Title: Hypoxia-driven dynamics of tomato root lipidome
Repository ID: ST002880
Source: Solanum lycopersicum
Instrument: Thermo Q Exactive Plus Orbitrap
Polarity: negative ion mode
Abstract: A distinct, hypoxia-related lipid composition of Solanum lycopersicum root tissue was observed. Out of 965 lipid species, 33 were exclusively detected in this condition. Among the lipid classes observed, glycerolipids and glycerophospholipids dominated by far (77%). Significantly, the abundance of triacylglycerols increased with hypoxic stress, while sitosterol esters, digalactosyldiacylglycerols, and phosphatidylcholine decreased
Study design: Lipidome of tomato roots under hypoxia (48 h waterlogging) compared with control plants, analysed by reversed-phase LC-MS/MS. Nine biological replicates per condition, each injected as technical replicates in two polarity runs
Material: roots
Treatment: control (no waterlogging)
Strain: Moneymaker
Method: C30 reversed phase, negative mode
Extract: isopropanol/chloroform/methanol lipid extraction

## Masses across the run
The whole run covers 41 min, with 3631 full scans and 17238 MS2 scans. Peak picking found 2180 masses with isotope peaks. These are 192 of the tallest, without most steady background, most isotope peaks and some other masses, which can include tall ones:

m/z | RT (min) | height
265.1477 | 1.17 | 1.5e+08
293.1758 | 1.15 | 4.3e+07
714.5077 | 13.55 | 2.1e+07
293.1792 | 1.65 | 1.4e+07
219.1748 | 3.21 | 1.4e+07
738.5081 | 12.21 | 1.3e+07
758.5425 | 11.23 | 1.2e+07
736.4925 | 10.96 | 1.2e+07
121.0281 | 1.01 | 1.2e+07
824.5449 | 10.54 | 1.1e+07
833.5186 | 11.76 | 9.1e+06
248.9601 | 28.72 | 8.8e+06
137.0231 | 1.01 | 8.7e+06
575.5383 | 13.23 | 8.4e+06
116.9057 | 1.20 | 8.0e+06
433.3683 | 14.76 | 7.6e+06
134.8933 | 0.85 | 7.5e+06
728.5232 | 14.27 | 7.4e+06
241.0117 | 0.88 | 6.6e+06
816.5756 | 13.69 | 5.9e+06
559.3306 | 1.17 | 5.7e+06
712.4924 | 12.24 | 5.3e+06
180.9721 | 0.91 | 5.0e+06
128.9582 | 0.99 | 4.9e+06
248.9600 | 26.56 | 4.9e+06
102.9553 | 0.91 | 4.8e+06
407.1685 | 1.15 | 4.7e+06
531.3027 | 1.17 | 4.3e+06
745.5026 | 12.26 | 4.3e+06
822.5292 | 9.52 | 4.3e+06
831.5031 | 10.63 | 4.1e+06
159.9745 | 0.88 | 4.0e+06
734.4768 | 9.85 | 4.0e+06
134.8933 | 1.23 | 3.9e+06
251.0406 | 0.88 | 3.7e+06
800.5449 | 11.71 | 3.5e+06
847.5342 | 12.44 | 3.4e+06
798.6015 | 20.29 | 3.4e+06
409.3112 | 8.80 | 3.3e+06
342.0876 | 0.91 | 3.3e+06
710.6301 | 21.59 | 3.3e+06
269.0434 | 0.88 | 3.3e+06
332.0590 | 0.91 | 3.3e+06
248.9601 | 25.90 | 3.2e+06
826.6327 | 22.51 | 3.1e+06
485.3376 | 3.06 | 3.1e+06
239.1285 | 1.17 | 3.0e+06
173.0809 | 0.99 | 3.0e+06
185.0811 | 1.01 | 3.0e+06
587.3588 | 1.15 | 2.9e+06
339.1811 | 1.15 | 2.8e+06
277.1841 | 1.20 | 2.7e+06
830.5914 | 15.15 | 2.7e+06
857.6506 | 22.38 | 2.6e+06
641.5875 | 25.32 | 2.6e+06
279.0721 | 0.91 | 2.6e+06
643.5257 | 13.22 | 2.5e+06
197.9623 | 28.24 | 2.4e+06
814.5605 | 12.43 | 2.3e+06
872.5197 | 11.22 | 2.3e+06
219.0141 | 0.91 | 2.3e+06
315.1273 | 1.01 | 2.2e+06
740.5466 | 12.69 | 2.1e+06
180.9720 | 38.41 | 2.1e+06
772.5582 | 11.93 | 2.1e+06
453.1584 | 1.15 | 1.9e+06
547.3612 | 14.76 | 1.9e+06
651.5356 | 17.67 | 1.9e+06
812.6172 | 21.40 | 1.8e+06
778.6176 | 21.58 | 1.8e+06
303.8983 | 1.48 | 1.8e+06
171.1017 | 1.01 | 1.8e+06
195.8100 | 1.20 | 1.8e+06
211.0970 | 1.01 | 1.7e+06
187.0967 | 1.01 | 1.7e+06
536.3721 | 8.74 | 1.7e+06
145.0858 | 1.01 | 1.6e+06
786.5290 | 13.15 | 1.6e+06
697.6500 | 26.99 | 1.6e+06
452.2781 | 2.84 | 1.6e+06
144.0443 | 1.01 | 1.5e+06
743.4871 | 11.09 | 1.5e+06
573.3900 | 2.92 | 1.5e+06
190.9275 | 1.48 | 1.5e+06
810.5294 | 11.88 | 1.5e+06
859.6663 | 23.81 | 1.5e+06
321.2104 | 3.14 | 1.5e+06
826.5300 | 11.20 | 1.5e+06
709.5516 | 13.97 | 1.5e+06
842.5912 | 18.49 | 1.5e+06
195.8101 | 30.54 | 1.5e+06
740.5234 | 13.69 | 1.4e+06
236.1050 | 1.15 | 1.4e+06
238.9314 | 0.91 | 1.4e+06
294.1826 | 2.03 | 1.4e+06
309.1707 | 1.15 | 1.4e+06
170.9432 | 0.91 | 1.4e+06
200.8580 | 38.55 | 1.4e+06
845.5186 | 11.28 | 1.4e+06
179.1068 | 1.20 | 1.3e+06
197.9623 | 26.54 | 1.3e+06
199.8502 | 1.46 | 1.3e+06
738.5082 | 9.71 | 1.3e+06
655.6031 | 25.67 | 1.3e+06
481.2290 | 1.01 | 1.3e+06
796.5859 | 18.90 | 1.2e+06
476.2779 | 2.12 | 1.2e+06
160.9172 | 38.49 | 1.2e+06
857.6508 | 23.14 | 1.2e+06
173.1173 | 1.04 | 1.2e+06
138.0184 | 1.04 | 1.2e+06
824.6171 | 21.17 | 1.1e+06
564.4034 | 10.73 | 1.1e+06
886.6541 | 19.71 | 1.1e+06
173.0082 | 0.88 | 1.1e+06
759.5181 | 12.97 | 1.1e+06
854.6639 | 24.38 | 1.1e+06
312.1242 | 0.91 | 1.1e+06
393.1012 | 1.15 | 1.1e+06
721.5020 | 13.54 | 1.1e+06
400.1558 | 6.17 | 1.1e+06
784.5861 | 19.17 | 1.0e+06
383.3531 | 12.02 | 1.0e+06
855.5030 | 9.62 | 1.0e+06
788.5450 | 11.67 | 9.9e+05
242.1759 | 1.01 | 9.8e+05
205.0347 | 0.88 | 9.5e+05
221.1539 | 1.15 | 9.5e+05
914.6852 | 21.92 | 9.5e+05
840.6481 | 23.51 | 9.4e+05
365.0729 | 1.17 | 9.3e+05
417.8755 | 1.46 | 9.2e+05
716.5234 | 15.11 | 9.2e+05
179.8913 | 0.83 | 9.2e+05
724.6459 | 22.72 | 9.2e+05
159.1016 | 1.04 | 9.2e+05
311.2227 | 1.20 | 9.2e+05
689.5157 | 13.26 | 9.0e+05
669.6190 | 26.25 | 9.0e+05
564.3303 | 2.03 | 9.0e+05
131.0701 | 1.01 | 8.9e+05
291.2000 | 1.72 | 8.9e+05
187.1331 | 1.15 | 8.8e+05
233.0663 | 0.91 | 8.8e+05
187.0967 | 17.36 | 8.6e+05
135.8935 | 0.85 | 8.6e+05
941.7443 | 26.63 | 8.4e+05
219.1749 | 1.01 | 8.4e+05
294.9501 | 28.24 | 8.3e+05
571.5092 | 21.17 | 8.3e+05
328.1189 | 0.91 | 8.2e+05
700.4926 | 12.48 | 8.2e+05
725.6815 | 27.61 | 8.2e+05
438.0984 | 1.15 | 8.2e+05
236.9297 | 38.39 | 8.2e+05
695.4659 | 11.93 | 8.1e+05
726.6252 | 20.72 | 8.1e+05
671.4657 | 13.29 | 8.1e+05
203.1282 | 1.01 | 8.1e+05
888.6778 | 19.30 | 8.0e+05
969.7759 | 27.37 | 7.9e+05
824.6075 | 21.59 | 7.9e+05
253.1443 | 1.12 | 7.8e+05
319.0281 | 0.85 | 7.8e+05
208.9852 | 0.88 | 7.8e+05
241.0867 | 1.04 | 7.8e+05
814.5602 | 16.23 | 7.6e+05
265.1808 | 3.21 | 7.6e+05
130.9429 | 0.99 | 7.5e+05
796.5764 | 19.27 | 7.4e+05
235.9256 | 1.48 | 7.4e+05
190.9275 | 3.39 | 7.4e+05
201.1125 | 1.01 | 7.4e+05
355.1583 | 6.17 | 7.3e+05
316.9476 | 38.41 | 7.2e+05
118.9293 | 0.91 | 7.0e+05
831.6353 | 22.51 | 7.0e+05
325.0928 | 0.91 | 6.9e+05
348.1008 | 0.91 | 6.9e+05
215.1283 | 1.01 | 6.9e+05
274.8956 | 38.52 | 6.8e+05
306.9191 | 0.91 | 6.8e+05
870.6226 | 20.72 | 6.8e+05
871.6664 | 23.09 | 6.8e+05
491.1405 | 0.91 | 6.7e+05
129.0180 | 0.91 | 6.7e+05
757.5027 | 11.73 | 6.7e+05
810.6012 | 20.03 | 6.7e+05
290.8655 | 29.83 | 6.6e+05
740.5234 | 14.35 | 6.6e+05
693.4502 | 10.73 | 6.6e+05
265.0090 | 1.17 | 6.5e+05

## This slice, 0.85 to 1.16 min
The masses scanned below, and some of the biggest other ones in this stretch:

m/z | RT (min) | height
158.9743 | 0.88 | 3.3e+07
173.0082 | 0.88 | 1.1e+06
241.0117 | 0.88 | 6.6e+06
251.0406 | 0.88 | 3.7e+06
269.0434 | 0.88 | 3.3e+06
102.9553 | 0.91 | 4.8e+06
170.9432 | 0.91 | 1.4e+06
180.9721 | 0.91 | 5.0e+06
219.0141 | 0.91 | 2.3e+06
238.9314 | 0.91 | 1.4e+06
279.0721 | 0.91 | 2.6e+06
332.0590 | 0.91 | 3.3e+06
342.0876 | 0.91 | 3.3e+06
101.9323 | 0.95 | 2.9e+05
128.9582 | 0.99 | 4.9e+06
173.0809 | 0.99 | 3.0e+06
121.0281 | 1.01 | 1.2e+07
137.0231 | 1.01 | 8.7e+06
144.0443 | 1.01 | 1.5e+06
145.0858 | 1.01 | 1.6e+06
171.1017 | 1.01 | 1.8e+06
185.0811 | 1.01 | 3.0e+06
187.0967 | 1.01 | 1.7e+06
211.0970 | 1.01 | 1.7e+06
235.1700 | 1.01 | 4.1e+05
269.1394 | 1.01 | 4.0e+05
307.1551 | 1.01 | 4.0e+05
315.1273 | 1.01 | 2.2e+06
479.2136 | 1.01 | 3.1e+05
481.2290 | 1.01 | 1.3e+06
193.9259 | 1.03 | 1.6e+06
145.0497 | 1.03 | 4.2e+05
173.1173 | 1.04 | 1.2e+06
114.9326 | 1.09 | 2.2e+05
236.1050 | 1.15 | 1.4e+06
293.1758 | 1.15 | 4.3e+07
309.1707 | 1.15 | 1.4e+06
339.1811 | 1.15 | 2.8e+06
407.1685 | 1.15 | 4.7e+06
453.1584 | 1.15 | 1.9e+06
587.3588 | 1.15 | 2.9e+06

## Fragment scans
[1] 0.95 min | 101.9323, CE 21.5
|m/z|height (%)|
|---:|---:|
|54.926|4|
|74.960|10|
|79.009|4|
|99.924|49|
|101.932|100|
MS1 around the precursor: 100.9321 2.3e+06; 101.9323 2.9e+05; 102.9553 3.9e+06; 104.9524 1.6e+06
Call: Reads as inorganic or metal-containing ion. Confidence 0.65.

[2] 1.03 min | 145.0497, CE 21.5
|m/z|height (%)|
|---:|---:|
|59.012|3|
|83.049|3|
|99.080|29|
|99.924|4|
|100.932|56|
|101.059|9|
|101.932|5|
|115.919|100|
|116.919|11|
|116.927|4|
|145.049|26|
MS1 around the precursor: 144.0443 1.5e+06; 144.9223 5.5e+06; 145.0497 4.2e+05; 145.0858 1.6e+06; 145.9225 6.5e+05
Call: Reads as inorganic or metal-containing ion. Confidence 0.80. The spectrum may be mixed.

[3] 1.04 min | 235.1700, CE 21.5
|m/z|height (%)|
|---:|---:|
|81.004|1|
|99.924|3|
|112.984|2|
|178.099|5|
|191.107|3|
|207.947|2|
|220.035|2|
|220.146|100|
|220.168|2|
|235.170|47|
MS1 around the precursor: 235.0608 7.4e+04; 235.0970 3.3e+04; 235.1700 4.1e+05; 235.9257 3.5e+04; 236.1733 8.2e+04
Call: Ion C15H23O2-, likely [M-H]- of C15H24O2; structure open. Confidence 0.99.
Fragment ions:
- m/z 235.170 C15H23O2- (precursor)
- m/z 220.146 C14H20O2-•
Possible structures for C15H24O2 [M-H]- (probability):
- 2,6-di-tert-butyl-4-methoxyphenol, COc1cc(C(C)(C)C)c(O)c(C(C)(C)C)c1 (0.22)
- 2,3-dibutyl-4-methoxyphenol, CCCCc1c(O)ccc(OC)c1CCCC (0.12)
- 2,5-dibutyl-4-methoxyphenol, CCCCc1cc(OC)c(CCCC)cc1O (0.09)
- 2,5-Di-tert-butyl-4-methoxyphenol, COc1cc(C(C)(C)C)c(O)cc1C(C)(C)C (0.09)
- something else (0.48)

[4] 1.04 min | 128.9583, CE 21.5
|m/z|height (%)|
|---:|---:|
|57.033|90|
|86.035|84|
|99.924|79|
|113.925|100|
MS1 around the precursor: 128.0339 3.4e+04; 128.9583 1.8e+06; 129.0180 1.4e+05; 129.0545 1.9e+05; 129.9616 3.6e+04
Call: Reads as inorganic or metal-containing ion. A better scan would help confirm this. Confidence 0.78.

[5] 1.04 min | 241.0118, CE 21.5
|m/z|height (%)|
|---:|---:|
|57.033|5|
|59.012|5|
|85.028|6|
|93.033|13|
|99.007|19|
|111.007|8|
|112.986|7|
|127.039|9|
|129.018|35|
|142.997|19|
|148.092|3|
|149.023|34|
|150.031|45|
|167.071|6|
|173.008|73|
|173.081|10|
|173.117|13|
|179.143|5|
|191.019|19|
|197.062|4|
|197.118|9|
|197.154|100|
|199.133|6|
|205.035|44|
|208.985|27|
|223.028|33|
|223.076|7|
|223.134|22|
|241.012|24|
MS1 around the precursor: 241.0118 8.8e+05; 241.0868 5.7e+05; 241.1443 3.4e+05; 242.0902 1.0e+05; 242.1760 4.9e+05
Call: Ion formula probably C7H10ClO7-. This ion alone may not settle the call. The spectrum may be mixed.

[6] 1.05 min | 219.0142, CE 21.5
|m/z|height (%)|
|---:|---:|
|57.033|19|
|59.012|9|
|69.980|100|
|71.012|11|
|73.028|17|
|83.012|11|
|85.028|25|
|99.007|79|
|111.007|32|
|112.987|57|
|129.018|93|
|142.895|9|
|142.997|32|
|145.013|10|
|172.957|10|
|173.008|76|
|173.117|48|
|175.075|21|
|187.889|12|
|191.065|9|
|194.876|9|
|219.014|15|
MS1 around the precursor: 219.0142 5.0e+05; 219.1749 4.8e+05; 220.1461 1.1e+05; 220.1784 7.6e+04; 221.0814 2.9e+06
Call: Ion formula C7H7O8-; adduct and structure open. A better scan would help confirm this. The spectrum may be mixed.

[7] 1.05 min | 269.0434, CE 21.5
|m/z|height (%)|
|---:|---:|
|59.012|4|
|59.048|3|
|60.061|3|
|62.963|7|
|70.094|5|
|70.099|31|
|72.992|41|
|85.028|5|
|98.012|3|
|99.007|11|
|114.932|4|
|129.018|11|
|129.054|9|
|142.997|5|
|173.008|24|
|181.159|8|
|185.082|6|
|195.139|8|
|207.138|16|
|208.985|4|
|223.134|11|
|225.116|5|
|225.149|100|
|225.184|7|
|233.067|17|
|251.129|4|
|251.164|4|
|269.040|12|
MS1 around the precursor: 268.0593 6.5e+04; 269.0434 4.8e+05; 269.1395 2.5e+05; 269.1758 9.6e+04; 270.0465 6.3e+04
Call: Ion formula probably C9H14ClO7-.

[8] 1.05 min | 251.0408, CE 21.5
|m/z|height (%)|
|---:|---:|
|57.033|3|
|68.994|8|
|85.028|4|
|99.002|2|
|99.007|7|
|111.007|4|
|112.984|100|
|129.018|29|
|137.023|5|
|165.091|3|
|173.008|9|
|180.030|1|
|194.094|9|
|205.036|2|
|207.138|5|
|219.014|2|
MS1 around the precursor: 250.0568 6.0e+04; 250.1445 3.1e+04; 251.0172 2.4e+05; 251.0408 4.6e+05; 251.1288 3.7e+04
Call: Elutes with scan 5, and the two masses fit one molecule, C7H10O7, as [M+Cl]- there and [M+HCOO]- here. The ion is then C8H11O9-.

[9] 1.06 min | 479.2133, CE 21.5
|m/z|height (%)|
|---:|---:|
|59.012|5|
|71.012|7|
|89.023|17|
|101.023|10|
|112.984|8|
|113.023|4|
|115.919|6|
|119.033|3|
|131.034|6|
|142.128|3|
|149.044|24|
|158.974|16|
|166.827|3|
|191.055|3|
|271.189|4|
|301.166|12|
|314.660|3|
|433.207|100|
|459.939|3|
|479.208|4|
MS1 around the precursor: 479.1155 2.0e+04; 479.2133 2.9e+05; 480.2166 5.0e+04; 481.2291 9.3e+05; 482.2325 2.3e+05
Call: Ion formula C21H35O12-; adduct and structure open. Confidence 1.00.
Fragment ions:
- m/z 479.208 C21H35O12- (precursor)
- m/z 433.207 C20H33O10- loss of CH2O2
- m/z 301.166 C15H25O6-

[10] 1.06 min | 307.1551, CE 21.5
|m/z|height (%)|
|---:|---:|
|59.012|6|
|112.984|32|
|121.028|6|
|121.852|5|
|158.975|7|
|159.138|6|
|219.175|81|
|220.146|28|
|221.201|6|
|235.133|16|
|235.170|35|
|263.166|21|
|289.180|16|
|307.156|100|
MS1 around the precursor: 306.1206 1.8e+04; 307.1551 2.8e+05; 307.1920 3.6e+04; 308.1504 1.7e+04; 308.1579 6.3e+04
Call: Ion formula C17H23O5-; adduct and structure open. Confidence 0.94.
Fragment ions:
- m/z 307.156 C17H23O5- (precursor)
- m/z 263.166 C16H23O3- loss of CO2
- m/z 235.170 C15H23O2- loss of C2O3
- m/z 235.133 C14H19O3- loss of C3H4O2
- m/z 220.146 C14H20O2-•
- m/z 219.175 C15H23O- loss of C2O4

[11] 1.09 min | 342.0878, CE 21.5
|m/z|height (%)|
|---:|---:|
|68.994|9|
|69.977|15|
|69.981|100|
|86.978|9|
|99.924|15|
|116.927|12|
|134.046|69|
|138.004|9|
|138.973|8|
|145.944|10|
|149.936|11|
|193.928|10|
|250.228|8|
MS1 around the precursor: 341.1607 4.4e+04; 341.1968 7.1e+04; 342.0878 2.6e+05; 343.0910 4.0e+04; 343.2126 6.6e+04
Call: Ion formula C12H16N5O5S-; adduct and structure open. A better scan would help confirm this. Some main peaks are unassigned, so the spectrum may be mixed.

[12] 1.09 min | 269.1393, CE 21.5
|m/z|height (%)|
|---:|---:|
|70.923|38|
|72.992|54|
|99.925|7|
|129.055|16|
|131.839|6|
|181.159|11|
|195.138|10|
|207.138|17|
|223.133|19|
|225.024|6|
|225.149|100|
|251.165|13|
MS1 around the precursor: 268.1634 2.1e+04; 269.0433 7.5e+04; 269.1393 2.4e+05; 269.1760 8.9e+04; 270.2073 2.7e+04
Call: Ion formula C14H21O5-; adduct and structure open. Confidence 0.99.
Fragment ions:
- m/z 225.149 C13H21O3- loss of CO2
- m/z 223.133 C13H19O3- loss of CH2O2
- m/z 207.138 C13H19O2- loss of CH2O3
- m/z 195.138 C12H19O2- loss of C2H2O3
- m/z 181.159 C12H21O- loss of C2O4

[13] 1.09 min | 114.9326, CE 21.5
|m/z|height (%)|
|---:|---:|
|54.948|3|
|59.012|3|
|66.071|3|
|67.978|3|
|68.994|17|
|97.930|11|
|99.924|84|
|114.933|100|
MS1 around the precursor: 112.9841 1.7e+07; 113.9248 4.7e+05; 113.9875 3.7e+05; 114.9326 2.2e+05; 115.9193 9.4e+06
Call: Reads as inorganic or metal-containing ion. A better scan would help confirm this. Confidence 0.78.

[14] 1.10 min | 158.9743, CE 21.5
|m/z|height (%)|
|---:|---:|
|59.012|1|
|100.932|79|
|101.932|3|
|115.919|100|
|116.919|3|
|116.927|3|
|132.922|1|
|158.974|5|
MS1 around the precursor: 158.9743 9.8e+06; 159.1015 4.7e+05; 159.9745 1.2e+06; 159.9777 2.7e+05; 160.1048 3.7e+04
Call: Reads as inorganic or metal-containing ion. Confidence 0.80.

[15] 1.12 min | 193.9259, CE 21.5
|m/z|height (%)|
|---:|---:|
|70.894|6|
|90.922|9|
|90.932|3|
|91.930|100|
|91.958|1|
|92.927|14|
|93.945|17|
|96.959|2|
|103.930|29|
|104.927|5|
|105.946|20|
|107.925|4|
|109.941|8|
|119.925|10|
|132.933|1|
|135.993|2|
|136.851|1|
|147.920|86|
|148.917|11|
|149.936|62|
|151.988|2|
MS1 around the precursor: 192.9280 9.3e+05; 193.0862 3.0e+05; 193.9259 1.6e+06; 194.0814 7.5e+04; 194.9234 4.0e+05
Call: Reads as inorganic or metal-containing ion. Confidence 0.80.

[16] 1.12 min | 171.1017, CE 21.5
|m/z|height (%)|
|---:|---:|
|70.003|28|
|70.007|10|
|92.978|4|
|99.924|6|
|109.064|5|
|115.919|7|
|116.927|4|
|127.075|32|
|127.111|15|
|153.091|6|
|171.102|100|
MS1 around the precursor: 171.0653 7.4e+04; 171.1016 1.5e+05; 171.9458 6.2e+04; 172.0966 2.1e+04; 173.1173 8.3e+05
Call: Neutral losses: H2O to 153.091, CO2 to 127.111. No formula scored well. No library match.

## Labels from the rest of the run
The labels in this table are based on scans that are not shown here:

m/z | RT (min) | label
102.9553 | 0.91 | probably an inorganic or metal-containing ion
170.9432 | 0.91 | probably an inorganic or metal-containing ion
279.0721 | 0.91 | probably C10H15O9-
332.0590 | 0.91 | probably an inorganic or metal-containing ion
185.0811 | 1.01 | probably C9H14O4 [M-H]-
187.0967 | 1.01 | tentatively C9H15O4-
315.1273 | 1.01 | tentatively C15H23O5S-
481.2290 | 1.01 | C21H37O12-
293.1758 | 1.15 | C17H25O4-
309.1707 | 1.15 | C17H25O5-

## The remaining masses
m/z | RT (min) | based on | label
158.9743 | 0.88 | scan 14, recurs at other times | probably an inorganic or metal-containing ion (perhaps background, or a peak's tail)
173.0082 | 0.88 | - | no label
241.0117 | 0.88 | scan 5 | tentatively C7H10ClO7- (the spectrum may be mixed)
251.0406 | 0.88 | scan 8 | tentatively C8H11O9- (the spectrum may be mixed)
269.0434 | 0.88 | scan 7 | tentatively C9H14ClO7-
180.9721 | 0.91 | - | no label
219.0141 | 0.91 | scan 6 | probably C7H7O8- (the spectrum may be mixed)
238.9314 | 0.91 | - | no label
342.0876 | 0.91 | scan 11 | probably C12H16N5O5S- (the spectrum may be mixed)
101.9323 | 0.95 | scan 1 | probably an inorganic or metal-containing ion
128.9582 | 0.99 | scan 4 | probably an inorganic or metal-containing ion
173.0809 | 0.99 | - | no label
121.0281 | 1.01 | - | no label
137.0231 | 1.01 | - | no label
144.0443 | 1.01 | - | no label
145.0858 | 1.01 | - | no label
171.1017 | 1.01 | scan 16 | no label
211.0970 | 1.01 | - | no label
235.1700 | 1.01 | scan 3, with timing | C15H23O2-, probably an in-source fragment of the molecule that gives 307.1551 (C17H23O5-)
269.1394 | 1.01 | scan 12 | C14H21O5-
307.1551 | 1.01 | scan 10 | C17H23O5-
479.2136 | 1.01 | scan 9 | C21H35O12-
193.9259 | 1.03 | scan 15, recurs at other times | probably an inorganic or metal-containing ion (perhaps background, or a peak's tail)
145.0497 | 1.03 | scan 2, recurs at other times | probably an inorganic or metal-containing ion (perhaps background, or a peak's tail)
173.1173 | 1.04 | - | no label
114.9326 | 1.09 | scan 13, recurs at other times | probably an inorganic or metal-containing ion (perhaps background, or a peak's tail)
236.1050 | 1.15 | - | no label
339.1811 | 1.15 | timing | probably [M+HCOO]- of the molecule that gives 293.1758 (C17H26O4)
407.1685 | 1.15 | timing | probably [M+CF3COO]- of the molecule that gives 293.1758 (C17H26O4)
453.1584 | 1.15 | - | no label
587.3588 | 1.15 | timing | probably [2M-H]- of the molecule that gives 293.1758 (C17H26O4)

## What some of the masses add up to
- At 1.15 min, 4 masses probably come from one molecule, C17H26O4: 293.1758 [M-H]-, 339.1811 [M+HCOO]-, 407.1685 [M+CF3COO]- and 587.3588 [2M-H]-.